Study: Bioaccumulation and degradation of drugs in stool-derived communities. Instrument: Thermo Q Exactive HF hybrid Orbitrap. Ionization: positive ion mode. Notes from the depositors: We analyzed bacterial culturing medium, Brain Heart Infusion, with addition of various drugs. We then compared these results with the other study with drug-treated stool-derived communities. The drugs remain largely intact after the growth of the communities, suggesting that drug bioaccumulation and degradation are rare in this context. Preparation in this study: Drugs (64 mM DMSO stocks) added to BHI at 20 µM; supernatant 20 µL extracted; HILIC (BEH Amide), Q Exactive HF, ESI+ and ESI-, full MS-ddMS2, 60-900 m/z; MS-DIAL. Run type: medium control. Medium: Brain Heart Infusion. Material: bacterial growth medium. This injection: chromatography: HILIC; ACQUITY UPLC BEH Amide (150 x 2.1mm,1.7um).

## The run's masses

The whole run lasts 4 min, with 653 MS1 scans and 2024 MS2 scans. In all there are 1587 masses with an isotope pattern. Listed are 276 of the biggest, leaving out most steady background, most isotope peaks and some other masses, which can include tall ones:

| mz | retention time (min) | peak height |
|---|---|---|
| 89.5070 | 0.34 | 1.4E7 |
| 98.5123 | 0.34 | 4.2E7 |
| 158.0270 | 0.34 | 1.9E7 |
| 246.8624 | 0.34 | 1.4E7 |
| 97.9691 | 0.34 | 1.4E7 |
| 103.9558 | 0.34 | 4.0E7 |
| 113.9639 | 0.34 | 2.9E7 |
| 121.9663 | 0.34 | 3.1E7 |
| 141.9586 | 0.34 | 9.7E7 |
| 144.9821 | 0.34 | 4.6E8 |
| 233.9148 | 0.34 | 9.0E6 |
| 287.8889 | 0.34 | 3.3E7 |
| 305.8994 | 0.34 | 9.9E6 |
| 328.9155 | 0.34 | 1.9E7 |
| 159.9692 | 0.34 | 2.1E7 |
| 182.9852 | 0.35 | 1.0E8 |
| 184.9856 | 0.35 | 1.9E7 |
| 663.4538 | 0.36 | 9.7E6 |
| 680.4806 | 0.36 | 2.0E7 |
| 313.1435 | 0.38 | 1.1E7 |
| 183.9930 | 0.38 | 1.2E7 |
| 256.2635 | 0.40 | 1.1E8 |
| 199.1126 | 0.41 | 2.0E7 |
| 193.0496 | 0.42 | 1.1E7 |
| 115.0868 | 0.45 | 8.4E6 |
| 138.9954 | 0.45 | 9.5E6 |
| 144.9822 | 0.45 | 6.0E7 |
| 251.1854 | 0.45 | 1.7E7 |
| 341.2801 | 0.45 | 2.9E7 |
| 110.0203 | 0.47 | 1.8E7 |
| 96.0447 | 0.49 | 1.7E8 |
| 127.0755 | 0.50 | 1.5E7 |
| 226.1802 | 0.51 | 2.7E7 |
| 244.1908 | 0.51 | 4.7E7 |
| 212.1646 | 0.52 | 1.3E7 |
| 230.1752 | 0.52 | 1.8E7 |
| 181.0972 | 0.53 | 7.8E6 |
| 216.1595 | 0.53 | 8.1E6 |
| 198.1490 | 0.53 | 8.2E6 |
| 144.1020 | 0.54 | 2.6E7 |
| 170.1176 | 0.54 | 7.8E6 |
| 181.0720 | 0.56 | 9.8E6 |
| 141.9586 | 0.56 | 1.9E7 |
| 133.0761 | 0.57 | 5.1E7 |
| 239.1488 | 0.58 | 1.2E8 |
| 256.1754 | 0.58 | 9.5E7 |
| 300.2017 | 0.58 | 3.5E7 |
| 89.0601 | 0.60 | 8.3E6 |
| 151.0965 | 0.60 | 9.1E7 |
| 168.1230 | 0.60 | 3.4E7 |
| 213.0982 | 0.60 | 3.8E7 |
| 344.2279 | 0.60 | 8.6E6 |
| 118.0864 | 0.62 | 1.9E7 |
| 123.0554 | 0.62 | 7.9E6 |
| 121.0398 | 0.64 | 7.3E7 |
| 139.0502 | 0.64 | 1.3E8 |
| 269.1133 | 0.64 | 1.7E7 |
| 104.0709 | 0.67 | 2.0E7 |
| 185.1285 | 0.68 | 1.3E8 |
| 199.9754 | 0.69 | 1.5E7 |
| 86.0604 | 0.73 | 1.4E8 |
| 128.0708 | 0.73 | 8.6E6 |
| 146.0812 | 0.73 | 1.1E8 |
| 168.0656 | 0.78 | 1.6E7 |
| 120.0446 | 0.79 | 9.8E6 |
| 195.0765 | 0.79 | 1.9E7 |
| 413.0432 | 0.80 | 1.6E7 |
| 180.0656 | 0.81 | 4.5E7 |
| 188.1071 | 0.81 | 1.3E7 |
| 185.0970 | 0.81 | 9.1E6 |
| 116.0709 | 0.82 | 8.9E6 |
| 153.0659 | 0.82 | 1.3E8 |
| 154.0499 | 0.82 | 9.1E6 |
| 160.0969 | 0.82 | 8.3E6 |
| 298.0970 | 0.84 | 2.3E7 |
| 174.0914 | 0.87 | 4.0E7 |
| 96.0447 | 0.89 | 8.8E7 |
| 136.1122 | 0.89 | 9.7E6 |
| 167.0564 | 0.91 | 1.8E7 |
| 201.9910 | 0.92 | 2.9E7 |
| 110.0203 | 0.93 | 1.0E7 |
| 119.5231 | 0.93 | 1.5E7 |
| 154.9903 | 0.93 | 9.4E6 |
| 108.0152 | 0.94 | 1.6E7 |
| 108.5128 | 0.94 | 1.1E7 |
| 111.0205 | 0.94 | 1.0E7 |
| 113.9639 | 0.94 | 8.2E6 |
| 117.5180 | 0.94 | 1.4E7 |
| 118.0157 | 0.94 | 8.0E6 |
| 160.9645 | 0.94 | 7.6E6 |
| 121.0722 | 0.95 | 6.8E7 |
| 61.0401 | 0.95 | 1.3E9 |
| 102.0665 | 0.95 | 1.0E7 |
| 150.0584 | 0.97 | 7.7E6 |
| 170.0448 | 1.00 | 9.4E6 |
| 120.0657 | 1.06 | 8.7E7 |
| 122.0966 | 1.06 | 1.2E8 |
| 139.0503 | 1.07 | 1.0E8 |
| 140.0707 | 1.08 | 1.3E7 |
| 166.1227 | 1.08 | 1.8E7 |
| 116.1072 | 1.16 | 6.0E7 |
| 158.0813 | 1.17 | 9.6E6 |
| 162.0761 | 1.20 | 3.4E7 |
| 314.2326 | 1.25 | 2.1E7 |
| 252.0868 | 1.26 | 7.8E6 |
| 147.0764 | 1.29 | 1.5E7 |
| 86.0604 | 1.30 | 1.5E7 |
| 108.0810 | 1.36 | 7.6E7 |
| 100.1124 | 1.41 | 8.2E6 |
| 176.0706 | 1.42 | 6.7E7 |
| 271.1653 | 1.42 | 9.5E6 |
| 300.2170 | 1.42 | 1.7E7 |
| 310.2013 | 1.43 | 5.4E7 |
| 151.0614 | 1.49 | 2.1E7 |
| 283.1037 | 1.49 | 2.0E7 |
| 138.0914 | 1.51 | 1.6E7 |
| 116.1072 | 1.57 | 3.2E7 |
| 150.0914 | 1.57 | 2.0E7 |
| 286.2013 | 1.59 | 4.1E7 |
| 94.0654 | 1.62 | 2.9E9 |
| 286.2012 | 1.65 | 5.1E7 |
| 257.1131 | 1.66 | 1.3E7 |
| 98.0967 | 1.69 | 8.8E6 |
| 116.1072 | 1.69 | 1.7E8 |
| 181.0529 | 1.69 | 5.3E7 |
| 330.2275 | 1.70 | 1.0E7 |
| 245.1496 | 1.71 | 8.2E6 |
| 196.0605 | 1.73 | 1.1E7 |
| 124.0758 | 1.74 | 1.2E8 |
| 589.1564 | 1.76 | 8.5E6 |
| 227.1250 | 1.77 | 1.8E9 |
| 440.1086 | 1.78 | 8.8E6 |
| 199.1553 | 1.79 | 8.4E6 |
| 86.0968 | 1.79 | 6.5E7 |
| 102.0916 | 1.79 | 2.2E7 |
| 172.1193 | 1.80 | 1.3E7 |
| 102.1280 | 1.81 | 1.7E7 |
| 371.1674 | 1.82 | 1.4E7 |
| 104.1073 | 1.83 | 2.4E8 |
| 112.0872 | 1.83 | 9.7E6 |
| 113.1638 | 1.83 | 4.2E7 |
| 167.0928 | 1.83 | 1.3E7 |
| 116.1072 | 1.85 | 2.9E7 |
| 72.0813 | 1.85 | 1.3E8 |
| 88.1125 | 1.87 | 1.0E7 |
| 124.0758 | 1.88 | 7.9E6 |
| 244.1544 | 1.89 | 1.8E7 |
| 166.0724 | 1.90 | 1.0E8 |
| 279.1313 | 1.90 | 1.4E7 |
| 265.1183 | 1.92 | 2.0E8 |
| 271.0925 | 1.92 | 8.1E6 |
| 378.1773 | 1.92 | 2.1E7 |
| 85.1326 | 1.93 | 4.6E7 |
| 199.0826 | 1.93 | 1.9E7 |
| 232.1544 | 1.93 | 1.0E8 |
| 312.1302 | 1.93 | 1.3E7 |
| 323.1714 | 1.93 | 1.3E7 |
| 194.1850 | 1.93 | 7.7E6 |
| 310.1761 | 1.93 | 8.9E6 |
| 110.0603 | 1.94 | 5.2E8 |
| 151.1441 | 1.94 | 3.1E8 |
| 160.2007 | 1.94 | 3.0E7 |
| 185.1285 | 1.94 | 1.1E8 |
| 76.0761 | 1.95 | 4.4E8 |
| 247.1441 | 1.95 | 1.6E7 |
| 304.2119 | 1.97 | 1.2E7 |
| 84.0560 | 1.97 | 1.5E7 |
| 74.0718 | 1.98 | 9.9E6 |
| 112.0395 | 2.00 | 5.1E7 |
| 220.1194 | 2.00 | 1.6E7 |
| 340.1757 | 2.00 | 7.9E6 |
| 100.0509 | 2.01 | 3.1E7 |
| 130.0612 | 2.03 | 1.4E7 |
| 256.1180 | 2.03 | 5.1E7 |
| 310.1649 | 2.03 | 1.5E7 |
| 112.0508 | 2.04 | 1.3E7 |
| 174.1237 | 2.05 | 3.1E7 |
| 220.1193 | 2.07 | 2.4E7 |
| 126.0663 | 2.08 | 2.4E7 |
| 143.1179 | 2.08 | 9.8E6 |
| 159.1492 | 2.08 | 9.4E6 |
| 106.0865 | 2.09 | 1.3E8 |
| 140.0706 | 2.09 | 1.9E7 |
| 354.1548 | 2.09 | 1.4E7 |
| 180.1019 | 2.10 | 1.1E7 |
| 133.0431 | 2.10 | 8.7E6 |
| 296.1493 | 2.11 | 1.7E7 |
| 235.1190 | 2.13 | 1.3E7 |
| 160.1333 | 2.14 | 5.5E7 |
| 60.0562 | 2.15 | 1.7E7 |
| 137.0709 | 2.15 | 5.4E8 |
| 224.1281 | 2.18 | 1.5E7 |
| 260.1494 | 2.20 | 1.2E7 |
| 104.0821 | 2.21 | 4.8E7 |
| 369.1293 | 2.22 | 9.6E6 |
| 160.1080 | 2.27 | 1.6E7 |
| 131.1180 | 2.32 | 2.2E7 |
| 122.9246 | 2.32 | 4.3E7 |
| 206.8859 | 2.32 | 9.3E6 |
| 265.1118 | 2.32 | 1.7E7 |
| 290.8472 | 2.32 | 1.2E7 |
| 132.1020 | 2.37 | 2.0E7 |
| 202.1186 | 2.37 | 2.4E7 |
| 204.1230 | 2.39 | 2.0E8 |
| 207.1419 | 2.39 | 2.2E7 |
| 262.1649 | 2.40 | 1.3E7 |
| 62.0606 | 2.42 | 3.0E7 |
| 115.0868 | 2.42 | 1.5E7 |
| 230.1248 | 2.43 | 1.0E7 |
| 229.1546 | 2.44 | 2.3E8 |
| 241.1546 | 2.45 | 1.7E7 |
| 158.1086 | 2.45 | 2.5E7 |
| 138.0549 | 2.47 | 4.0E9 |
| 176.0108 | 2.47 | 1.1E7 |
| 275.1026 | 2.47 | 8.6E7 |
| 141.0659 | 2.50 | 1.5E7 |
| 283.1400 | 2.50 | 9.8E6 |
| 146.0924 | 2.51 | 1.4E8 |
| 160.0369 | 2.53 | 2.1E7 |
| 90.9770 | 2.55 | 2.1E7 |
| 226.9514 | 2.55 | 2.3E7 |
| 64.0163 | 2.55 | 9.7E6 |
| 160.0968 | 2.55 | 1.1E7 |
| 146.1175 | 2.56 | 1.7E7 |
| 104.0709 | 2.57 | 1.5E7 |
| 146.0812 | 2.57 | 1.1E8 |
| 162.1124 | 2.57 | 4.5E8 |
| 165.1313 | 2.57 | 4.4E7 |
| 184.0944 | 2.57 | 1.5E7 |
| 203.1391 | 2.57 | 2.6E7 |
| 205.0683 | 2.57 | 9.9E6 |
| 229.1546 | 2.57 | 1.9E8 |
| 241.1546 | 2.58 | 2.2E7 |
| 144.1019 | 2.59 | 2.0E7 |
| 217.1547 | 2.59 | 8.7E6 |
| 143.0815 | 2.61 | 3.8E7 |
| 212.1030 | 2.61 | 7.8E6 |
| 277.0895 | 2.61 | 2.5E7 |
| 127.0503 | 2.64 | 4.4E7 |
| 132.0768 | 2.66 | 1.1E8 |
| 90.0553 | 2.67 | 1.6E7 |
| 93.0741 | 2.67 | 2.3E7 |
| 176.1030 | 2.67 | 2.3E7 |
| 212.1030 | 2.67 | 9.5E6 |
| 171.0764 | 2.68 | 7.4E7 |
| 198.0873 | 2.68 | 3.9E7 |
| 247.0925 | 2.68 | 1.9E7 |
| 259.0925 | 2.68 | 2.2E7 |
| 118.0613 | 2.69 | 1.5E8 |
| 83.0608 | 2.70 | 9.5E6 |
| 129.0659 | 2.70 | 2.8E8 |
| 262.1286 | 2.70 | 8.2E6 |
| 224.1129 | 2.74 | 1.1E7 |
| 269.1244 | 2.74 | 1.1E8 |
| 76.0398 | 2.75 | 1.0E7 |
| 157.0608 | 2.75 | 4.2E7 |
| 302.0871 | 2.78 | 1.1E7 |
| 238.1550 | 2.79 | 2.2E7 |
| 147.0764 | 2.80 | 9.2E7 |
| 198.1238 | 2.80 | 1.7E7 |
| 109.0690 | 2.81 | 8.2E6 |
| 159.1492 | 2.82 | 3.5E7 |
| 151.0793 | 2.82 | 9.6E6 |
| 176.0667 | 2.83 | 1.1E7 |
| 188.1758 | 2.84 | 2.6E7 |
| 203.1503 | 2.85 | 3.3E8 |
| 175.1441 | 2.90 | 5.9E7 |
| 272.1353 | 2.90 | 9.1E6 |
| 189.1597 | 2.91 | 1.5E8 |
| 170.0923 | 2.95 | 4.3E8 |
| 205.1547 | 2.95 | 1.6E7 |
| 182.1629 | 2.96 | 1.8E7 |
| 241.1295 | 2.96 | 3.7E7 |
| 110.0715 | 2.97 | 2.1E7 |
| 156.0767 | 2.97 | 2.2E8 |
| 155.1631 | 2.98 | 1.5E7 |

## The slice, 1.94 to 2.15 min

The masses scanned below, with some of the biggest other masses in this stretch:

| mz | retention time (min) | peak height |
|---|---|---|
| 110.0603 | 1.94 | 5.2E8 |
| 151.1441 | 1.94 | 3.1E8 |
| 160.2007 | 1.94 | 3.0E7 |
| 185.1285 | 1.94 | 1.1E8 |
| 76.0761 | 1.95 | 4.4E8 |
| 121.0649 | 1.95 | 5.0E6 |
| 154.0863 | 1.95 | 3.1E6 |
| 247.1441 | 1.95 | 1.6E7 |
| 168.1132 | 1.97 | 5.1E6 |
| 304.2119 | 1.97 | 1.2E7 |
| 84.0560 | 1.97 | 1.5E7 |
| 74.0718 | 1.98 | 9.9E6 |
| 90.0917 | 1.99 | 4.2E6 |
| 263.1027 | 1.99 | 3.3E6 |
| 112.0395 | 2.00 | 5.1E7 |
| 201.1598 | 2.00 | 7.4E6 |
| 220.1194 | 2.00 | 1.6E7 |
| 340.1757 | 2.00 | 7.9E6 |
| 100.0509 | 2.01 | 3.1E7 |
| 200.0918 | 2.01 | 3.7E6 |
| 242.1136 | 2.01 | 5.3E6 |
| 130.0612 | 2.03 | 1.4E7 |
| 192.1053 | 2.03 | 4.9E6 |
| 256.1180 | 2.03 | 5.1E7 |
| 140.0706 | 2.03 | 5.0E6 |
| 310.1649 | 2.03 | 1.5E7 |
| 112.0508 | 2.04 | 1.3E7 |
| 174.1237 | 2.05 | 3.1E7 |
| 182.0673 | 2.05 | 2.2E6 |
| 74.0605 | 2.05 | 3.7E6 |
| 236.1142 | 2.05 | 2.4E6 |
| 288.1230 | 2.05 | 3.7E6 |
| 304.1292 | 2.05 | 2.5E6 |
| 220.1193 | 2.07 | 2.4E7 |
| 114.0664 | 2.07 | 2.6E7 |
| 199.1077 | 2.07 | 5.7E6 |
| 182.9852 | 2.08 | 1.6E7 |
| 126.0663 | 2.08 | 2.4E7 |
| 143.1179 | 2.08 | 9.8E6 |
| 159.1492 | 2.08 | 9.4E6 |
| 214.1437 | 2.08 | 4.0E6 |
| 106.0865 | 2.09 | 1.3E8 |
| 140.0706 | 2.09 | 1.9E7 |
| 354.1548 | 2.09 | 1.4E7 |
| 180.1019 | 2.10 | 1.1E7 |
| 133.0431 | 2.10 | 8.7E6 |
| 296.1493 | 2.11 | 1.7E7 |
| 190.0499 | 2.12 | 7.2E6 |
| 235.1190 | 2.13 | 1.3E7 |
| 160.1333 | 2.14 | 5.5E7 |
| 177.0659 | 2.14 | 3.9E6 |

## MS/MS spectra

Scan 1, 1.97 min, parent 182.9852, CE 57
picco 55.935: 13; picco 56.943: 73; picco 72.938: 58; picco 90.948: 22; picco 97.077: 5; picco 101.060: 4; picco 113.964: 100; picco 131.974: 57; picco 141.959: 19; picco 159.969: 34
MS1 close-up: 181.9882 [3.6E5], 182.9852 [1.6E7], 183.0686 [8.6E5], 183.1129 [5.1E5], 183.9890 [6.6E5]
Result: Likely inorganic or metal-containing ion.

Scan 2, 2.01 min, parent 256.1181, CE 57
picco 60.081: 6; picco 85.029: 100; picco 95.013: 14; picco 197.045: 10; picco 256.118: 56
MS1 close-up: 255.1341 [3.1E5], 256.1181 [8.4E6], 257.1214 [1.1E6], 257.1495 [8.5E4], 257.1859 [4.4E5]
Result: Composition C12H18NO5+; not identified further.
Fragment ions: 256.118: C12H18NO5+ precursor; 197.045: C9H9O5+ (loss of C3H9N); 95.013: C5H3O2+ (loss of C7H15NO3); 85.029: C4H5O2+ (loss of C8H13NO3); 60.081: C3H10N+ (loss of C9H8O5)

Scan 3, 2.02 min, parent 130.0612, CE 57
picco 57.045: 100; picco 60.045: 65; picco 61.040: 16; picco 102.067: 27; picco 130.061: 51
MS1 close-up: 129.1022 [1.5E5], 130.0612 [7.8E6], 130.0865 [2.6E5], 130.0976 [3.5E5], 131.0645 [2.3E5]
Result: C4H8N3O2+; most likely C4H7N3O2 as [M+H]+. No structure assigned.
Fragment ions: 130.061: C4H8N3O2+ precursor; 102.067: C3H8N3O+ (loss of CO); 60.045: C2H6NO+ (loss of C2H2N2O); 57.045: C2H5N2+ (loss of C2H3NO2)
Ranked candidates for C4H7N3O2 [M+H]+: 2-amino-4-hydroxy-3-methyl-4H-imidazol-5-one, CN1C(=N)NC(=O)C1O, p=33%; 5-hydroxy-2-methyliminoimidazolidin-4-one, CN=C1NC(=O)C(O)N1, p=4%; not listed, p=63%

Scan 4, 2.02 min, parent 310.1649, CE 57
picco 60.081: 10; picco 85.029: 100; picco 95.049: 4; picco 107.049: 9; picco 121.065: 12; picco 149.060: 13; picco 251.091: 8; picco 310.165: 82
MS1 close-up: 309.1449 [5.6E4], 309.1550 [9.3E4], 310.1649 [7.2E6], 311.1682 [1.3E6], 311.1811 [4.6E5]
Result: Composition C16H24NO5+; not identified further.
Fragment ions: 310.165: C16H24NO5+ precursor; 251.091: C13H15O5+ (loss of C3H9N); 149.060: C9H9O2+ (loss of C7H15NO3); 121.065: C8H9O+ (loss of C8H15NO4); 107.049: C7H7O+; 95.049: C6H7O+; 85.029: C4H5O2+; 60.081: C3H10N+

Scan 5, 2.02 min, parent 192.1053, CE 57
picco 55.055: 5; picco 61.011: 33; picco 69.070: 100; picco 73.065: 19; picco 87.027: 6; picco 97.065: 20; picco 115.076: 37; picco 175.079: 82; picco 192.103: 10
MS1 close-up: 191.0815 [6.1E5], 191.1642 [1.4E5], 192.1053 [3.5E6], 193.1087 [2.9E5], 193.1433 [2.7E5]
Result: Composition C8H18NO2S+; not identified further.
Fragment ions: 175.079: C8H15O2S+ (loss of NH3); 115.076: C6H11O2+ (loss of C2H7NS); 97.065: C6H9O+; 87.027: C4H7S+ (loss of C4H11NO2); 73.065: C4H9O+ (loss of C4H9NOS); 69.070: C5H9+ (loss of C3H9NO2S); 61.011: C2H5S+ (loss of C6H13NO2); 55.055: C4H7+ (loss of C4H11NO2S)

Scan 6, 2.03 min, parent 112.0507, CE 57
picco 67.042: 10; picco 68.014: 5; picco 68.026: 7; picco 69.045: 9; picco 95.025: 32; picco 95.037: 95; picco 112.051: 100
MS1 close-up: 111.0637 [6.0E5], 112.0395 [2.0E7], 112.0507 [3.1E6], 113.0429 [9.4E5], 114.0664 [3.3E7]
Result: Composition C4H6N3O+; not identified further. May be an in-source fragment. The spectrum may be mixed.

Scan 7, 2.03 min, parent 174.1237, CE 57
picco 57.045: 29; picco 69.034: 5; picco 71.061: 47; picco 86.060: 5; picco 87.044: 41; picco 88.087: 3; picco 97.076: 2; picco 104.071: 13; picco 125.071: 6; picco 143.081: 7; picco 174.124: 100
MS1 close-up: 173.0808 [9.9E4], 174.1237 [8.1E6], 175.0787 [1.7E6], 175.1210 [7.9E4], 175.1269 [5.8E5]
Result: C7H16N3O2+; most likely C7H15N3O2 as [M+H]+. No structure assigned. Class: Carboxylic acids and derivatives.
Fragment ions: 174.124: C7H16N3O2+ precursor; 143.081: C6H11N2O2+ (loss of CH5N); 125.071: C6H9N2O+; 104.071: C4H10NO2+ (loss of C3H6N2); 97.076: C5H9N2+ (loss of C2H7NO2); 88.087: C3H10N3+ (loss of C4H6O2); 87.044: C4H7O2+ (loss of C3H9N3); 86.060: C4H8NO+ (loss of C3H8N2O); 71.061: C3H7N2+ (loss of C4H9NO2); 69.034: C4H5O+ (loss of C3H11N3O); 57.045: C2H5N2+ (loss of C5H11NO2)
Ranked candidates for C7H15N3O2 [M+H]+: CN=C(NC)NCCCC(=O)O (in silico), p=21%; not listed, p=79%

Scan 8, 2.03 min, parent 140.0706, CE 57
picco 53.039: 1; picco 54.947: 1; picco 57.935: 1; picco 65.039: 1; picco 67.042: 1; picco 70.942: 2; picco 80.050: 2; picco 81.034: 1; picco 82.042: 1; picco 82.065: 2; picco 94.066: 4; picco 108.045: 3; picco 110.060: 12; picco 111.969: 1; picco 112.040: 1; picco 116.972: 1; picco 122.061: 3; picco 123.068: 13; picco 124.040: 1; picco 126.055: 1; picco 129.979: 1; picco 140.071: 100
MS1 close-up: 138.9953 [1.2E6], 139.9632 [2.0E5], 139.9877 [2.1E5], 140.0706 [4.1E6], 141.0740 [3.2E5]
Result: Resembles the [M+H]+ spectrum of 3-pyridinemethanol (OCc1cccnc1, m/z 110.0600); the precursor differs by +CH2O. Ion C7H10NO2+, neutral C7H9NO2. The link is tentative.
Fragment ions: 140.071: C7H10NO2+ precursor; 123.068: C7H9NO+•; 122.061: C7H8NO+ (loss of H2O); 110.060: C6H8NO+ (loss of CH2O); 108.045: C6H6NO+ (loss of CH4O); 80.050: C5H6N+ (loss of C2H4O2); 65.039: C5H5+ (loss of C2H5NO2); 53.039: C4H5+ (loss of C3H5NO2)

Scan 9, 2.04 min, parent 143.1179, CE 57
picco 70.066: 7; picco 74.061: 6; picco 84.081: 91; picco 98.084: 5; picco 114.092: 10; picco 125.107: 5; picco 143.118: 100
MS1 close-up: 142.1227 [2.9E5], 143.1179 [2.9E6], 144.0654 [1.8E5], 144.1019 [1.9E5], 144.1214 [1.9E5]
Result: C7H15N2O+; most likely C7H14N2O as [M+H]+. No structure assigned.
Fragment ions: 143.118: C7H15N2O+ precursor; 125.107: C7H13N2+ (loss of H2O); 114.092: C6H12NO+ (loss of CH3N); 84.081: C5H10N+ (loss of C2H5NO); 74.061: C3H8NO+ (loss of C4H7N); 70.066: C4H8N+ (loss of C3H7NO)

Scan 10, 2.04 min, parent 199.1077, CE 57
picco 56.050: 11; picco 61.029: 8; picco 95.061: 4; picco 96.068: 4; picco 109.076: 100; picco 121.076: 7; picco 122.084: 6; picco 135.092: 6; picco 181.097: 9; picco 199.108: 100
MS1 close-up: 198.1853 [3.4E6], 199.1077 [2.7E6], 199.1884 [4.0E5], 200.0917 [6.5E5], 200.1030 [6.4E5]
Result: Composition C9H15N2O3+; not identified further.
Fragment ions: 199.108: C9H15N2O3+ precursor; 181.097: C9H13N2O2+ (loss of H2O); 135.092: C8H11N2+ (loss of CH2O2 + H2O); 121.076: C7H9N2+ (loss of C2H6O3); 109.076: C6H9N2+ (loss of C3H6O3); 95.061: C5H7N2+ (loss of C4H8O3); 61.029: C2H5O2+ (loss of C7H10N2O); 56.050: C3H6N+ (loss of C6H9NO3)

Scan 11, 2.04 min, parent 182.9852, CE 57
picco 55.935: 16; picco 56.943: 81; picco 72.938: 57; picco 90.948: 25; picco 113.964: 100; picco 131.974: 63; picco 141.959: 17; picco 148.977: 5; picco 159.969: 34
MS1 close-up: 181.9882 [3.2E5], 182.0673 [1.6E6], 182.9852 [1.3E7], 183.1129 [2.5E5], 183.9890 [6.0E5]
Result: Likely inorganic or metal-containing ion.

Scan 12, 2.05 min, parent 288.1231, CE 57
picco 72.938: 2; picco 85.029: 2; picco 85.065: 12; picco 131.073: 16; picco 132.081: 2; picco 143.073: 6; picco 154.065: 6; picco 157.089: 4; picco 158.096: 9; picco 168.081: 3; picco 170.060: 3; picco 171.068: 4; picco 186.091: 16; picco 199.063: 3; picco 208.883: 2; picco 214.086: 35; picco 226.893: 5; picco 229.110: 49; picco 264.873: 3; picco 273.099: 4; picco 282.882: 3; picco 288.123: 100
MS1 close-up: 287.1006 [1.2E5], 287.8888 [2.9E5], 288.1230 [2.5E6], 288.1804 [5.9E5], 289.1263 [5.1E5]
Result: Composition C16H18NO4+; not identified further.
Fragment ions: 288.123: C16H18NO4+ precursor; 229.110: C14H15NO2+•; 214.086: C13H12NO2+ (loss of C3H6O2); 186.091: C12H12NO+ (loss of C4H6O3); 170.060: C11H8NO+ (loss of C5H10O3); 168.081: C12H10N+ (loss of C4H8O4); 158.096: C11H12N+ (loss of C5H6O4); 154.065: C11H8N+ (loss of C5H10O4); 143.073: C10H9N+•; 132.081: C9H10N+ (loss of C7H8O4); 131.073: C9H9N+•; 85.065: C5H9O+; 85.029: C4H5O2+

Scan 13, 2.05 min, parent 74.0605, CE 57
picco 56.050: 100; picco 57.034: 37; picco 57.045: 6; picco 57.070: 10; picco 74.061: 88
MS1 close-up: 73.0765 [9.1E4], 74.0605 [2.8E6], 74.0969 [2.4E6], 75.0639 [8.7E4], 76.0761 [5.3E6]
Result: Tentative composition C3H8NO+.
Fragment ions: 74.061: C3H8NO+ precursor; 57.034: C3H5O+ (loss of NH3); 56.050: C3H6N+ (loss of H2O)
Ranked candidates for C3H7NO [M+H]+: 2-aminoprop-2-en-1-ol, C=C(N)CO, p=15%; N-Methylacetamide, CNC(C)=O, p=11%; Propanamide, CCC(N)=O, p=9%; 3-aminoprop-2-en-1-ol, NC=CCO, p=8%; Aminoacetone, CC(=O)CN, p=7%; not listed, p=50%

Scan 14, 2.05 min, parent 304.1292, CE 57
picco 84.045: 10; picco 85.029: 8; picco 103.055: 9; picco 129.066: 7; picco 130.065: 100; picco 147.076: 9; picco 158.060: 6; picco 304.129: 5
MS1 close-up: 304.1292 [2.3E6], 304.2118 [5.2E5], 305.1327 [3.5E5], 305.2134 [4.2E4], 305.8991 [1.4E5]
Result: [M+H]+ of C15H17N3O4, probably indol-3-ylacetylglutamine, NC(=O)CCC(NC(=O)Cc1c[nH]c2ccccc12)C(=O)O.
Fragment ions: 304.129: C15H18N3O4+ precursor; 158.060: C10H8NO+ (*C(=O)Cc1c[nH]c2ccccc12); 147.076: C5H11N2O3+ (*NC(CCC(N)=O)C(=O)O); 130.065: C9H8N+ indolylmethyl (quinolinium); 129.066: C5H9N2O2+ (loss of C10H9NO2); 103.055: C8H7+; 85.029: C4H5O2+; 84.045: C4H6NO+
Ranked candidates for C15H17N3O4 [M+H]+: indol-3-ylacetylglutamine, NC(=O)CCC(NC(=O)Cc1c[nH]c2ccccc12)C(=O)O, p=70%; not listed, p=30%

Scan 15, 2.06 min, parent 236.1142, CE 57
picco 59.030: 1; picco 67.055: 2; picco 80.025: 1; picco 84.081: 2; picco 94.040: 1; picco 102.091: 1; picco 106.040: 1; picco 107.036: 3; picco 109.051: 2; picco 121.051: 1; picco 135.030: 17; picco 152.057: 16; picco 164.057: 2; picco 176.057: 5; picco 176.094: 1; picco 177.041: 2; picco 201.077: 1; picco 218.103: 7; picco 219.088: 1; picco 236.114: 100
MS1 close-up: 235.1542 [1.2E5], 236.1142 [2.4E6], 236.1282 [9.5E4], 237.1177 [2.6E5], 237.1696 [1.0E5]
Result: C10H14N5O2+; most likely C10H13N5O2 as [M+H]+. No structure assigned. Class: Imidazopyrimidines.
Fragment ions: 236.114: C10H14N5O2+ precursor; 219.088: C10H11N4O2+ (loss of NH3); 201.077: C10H9N4O+ (loss of H2O + NH3); 177.041: C7H5N4O2+ (loss of C3H9N); 176.094: C8H10N5+ (loss of C2H4O2); 176.057: C7H6N5O+ (loss of C3H8O); 164.057: C6H6N5O+ (loss of C4H8O); 152.057: C5H6N5O+ (loss of C5H8O); 135.030: C5H3N4O+ (loss of C5H11NO); 121.051: C5H5N4+ (loss of C5H9NO2); 109.051: C4H5N4+ (loss of C6H9NO2); 107.036: C4H3N4+ (loss of C6H11NO2); 106.040: C5H4N3+ (loss of C5H10N2O2); 94.040: C4H4N3+ (loss of C6H10N2O2); 84.081: C5H10N+ (loss of C5H4N4O2); 80.025: C3H2N3+ (loss of C7H12N2O2); 67.055: C5H7+ (loss of C5H7N5O2)
Ranked candidates for C10H13N5O2 [M+H]+: CC(=CCNc1nc(O)nc2[nH]cnc12)CO, p=6%; CC(C)C(=O)COc1nc(N)nc2nc[nH]c12, p=5%; not listed, p=89%

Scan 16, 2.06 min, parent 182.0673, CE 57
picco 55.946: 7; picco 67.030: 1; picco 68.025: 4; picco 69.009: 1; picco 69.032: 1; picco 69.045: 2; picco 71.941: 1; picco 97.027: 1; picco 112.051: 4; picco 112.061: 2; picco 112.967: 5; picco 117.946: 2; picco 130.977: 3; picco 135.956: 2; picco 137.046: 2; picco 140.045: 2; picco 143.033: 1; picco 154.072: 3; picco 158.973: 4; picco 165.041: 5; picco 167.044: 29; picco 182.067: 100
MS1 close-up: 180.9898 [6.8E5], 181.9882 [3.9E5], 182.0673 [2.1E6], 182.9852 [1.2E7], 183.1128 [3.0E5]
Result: C6H8N5O2+; most likely C6H7N5O2 as [M+H]+. No structure assigned.
Fragment ions: 182.067: C6H8N5O2+ precursor; 167.044: C5H5N5O2+•; 165.041: C6H5N4O2+ (loss of NH3); 154.072: C5H8N5O+ (loss of CO); 140.045: C5H6N3O2+ (loss of CH2N2); 137.046: C5H5N4O+ (loss of CH3NO); 112.051: C4H6N3O+ (loss of C2H2N2O); 69.045: C3H5N2+ (loss of C3H3N3O2); 69.009: C2HN2O+ (loss of C4H7N3O); 67.030: C3H3N2+ (loss of C3H5N3O2)
Ranked candidates for C6H7N5O2 [M+H]+: 2-imino-7-methyl-3H-purine-6,8-diol, Cn1c(=O)[nH]c2[nH]c(N)nc(=O)c21, p=40%; Cn1c(=O)[nH]c2c(N)[nH]c(=O)nc21, p=5%; 6-amino-3-methyl-7,9-dihydropurine-2,8-dione, Cn1c(=O)nc(N)c2[nH]c(=O)[nH]c21, p=4%; not listed, p=51%

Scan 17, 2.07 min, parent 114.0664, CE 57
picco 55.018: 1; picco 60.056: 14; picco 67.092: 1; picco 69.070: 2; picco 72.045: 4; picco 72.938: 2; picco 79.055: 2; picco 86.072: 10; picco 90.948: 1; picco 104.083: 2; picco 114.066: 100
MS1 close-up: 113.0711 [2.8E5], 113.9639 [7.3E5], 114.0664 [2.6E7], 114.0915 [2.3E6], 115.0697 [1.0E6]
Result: Composition C4H8N3O+; not identified further.
Fragment ions: 114.066: C4H8N3O+ precursor; 86.072: C3H8N3+ (loss of CO); 72.045: C3H6NO+ (loss of CH2N2); 55.018: C3H3O+ (loss of CH5N3)

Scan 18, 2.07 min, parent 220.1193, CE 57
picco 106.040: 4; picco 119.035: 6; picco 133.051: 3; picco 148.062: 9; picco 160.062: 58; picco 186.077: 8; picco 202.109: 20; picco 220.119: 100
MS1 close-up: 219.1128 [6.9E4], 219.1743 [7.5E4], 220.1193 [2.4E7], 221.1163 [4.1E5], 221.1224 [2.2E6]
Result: [M+H]+ of C10H13N5O, probably Zeatin, CC(=CCNc1nc[nH]c2ncnc1-2)CO.
Fragment ions: 220.119: C10H14N5O+ precursor; 202.109: C10H12N5+ (loss of H2O); 186.077: C9H8N5+; 160.062: C7H6N5+ (loss of C3H8O); 148.062: C6H6N5+ (*CNc1nc[nH]c2ncnc1-2); 133.051: C6H5N4+ (loss of C4H9NO); 119.035: C5H3N4+ (*c1nc[nH]c2ncnc1-2); 106.040: C5H4N3+ (loss of C5H10N2O)
Ranked candidates for C10H13N5O [M+H]+: Zeatin, CC(=CCNc1nc[nH]c2ncnc1-2)CO, p=71%; CC1(C)OC1CNc1ncnc2nc[nH]c12 (in silico), p=3%; not listed, p=26%

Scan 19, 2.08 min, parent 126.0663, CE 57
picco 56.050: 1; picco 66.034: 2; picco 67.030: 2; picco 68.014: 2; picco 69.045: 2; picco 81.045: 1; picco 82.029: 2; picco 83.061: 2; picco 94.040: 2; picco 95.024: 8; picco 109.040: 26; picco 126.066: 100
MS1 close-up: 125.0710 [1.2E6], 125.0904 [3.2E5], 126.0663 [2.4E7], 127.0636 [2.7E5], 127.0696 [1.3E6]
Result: C5H8N3O+; most likely C5H7N3O as [M+H]+. No structure assigned.
Fragment ions: 126.066: C5H8N3O+ precursor; 109.040: C5H5N2O+ (loss of NH3); 95.024: C4H3N2O+ (loss of CH5N); 94.040: C4H4N3+ (loss of CH4O); 83.061: C4H7N2+ (loss of HNCO); 82.029: C4H4NO+ (loss of CH4N2); 81.045: C4H5N2+ (loss of CH3NO); 69.045: C3H5N2+ (loss of C2H3NO); 68.014: C3H2NO+ (loss of C2H6N2); 67.030: C3H3N2+ (loss of C2H5NO); 66.034: C4H4N+ (loss of CH4N2O); 56.050: C3H6N+ (loss of C2H2N2O)
Ranked candidates for C5H7N3O [M+H]+: 3-Methylcytosine, Cn1c(N)ccnc1=O, p=30%; 2-methoxypyrimidin-4-amine, COc1nccc(N)n1, p=4%; not listed, p=66%

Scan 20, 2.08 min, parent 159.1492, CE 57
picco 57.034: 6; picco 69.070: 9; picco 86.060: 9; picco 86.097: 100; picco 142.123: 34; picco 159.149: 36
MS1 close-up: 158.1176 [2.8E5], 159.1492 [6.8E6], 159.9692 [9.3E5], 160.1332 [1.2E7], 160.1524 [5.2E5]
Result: Putatively C3:0 Cadaverine (C8H18N2O, [M+H]+): CCC(=O)NCCCCCN Regioisomers cannot be ruled out by MS2.
Fragment ions: 159.149: C8H19N2O+ precursor; 142.123: C8H16NO+ (loss of NH3); 86.097: C5H12N+ (*CCCCCN); 86.060: C4H8NO+ (*CNC(=O)CC); 69.070: C5H9+ (loss of C3H10N2O); 57.034: C3H5O+ (loss of C5H14N2)

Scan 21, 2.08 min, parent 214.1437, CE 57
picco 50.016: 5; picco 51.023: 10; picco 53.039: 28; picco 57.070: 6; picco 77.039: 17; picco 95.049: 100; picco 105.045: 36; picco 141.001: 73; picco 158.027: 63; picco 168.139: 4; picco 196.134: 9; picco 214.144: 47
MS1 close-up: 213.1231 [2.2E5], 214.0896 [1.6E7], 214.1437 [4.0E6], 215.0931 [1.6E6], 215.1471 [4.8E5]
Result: Tentative composition C11H20NO3+. The spectrum may be mixed.

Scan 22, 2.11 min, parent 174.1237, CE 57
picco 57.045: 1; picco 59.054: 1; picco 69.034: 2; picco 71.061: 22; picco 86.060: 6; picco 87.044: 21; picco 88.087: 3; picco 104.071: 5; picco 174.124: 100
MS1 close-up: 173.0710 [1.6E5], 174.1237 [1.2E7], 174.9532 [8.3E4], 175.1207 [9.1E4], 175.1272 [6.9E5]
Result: C7H16N3O2+; most likely C7H15N3O2 as [M+H]+. No structure assigned.
Fragment ions: 174.124: C7H16N3O2+ precursor; 104.071: C4H10NO2+ (loss of C3H6N2); 88.087: C3H10N3+ (loss of C4H6O2); 87.044: C4H7O2+ (loss of C3H9N3); 86.060: C4H8NO+ (loss of C3H8N2O); 71.061: C3H7N2+ (loss of C4H9NO2); 69.034: C4H5O+ (loss of C3H11N3O); 57.045: C2H5N2+ (loss of C5H11NO2)
Ranked candidates for C7H15N3O2 [M+H]+: 4-[[amino(dimethylamino)methylidene]amino]butanoic acid, CN(C)C(N)=NCCCC(=O)O, p=13%; not listed, p=87%

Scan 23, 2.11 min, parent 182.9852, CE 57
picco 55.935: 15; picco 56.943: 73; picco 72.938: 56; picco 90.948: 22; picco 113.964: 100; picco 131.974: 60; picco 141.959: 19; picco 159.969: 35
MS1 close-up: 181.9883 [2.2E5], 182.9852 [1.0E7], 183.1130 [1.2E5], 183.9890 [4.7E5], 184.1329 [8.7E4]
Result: Likely inorganic or metal-containing ion.

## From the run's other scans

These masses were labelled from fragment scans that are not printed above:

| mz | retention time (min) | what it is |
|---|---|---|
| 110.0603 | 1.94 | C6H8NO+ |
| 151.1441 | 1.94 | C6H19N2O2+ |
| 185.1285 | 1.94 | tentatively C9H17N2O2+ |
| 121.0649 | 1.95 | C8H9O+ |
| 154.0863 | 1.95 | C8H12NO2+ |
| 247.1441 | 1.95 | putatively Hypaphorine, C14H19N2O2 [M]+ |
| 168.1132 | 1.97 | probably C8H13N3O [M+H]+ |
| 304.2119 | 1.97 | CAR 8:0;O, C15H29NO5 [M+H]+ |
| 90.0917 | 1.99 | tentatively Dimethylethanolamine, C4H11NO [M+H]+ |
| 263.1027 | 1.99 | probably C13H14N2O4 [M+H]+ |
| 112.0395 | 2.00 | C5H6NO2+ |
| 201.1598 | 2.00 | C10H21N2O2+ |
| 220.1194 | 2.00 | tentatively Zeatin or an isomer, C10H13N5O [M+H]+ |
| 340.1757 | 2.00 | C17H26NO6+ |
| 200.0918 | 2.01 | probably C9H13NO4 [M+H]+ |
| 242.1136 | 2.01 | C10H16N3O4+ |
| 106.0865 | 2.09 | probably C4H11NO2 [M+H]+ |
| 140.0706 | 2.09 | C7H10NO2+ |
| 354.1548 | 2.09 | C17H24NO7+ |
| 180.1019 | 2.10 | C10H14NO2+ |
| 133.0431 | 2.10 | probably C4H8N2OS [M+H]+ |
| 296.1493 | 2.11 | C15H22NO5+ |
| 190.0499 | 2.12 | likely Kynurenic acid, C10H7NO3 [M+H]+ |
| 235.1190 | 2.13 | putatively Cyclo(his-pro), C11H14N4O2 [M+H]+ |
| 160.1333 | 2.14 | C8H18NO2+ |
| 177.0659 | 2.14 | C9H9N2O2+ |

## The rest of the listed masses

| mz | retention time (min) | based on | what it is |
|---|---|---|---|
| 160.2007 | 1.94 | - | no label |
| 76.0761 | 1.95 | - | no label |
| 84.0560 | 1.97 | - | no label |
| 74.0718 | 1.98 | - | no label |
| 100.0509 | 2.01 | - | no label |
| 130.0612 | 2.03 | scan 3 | probably C4H7N3O2 [M+H]+ |
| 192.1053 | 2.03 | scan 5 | C8H18NO2S+ |
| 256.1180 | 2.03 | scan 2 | C12H18NO5+ |
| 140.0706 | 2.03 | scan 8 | probably C7H9NO2 [M+H]+ |
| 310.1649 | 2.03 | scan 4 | C16H24NO5+ |
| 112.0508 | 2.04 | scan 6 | probably C4H6N3O+ (the spectrum may be mixed) |
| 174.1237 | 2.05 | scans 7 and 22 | probably C7H15N3O2 [M+H]+ |
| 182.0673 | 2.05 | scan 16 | probably C6H7N5O2 [M+H]+ |
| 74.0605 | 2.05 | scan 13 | tentatively C3H8NO+ |
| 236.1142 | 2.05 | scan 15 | probably C10H13N5O2 [M+H]+ |
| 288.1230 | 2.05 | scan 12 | C16H18NO4+ |
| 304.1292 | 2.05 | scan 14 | likely indol-3-ylacetylglutamine, C15H17N3O4 [M+H]+ |
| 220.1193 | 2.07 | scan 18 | likely Zeatin, C10H13N5O [M+H]+ |
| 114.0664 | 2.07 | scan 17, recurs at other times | C4H8N3O+ (perhaps background, or a peak's tail) |
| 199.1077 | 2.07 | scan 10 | C9H15N2O3+ |
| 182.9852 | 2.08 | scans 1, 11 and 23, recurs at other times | probably an inorganic or metal-containing ion (perhaps background, or a peak's tail) |
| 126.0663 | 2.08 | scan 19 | probably C5H7N3O [M+H]+ |
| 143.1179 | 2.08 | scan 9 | probably C7H14N2O [M+H]+ |
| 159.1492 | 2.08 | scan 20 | putatively C3:0 Cadaverine, C8H18N2O [M+H]+ |
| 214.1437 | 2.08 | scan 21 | tentatively C11H20NO3+ (the spectrum may be mixed) |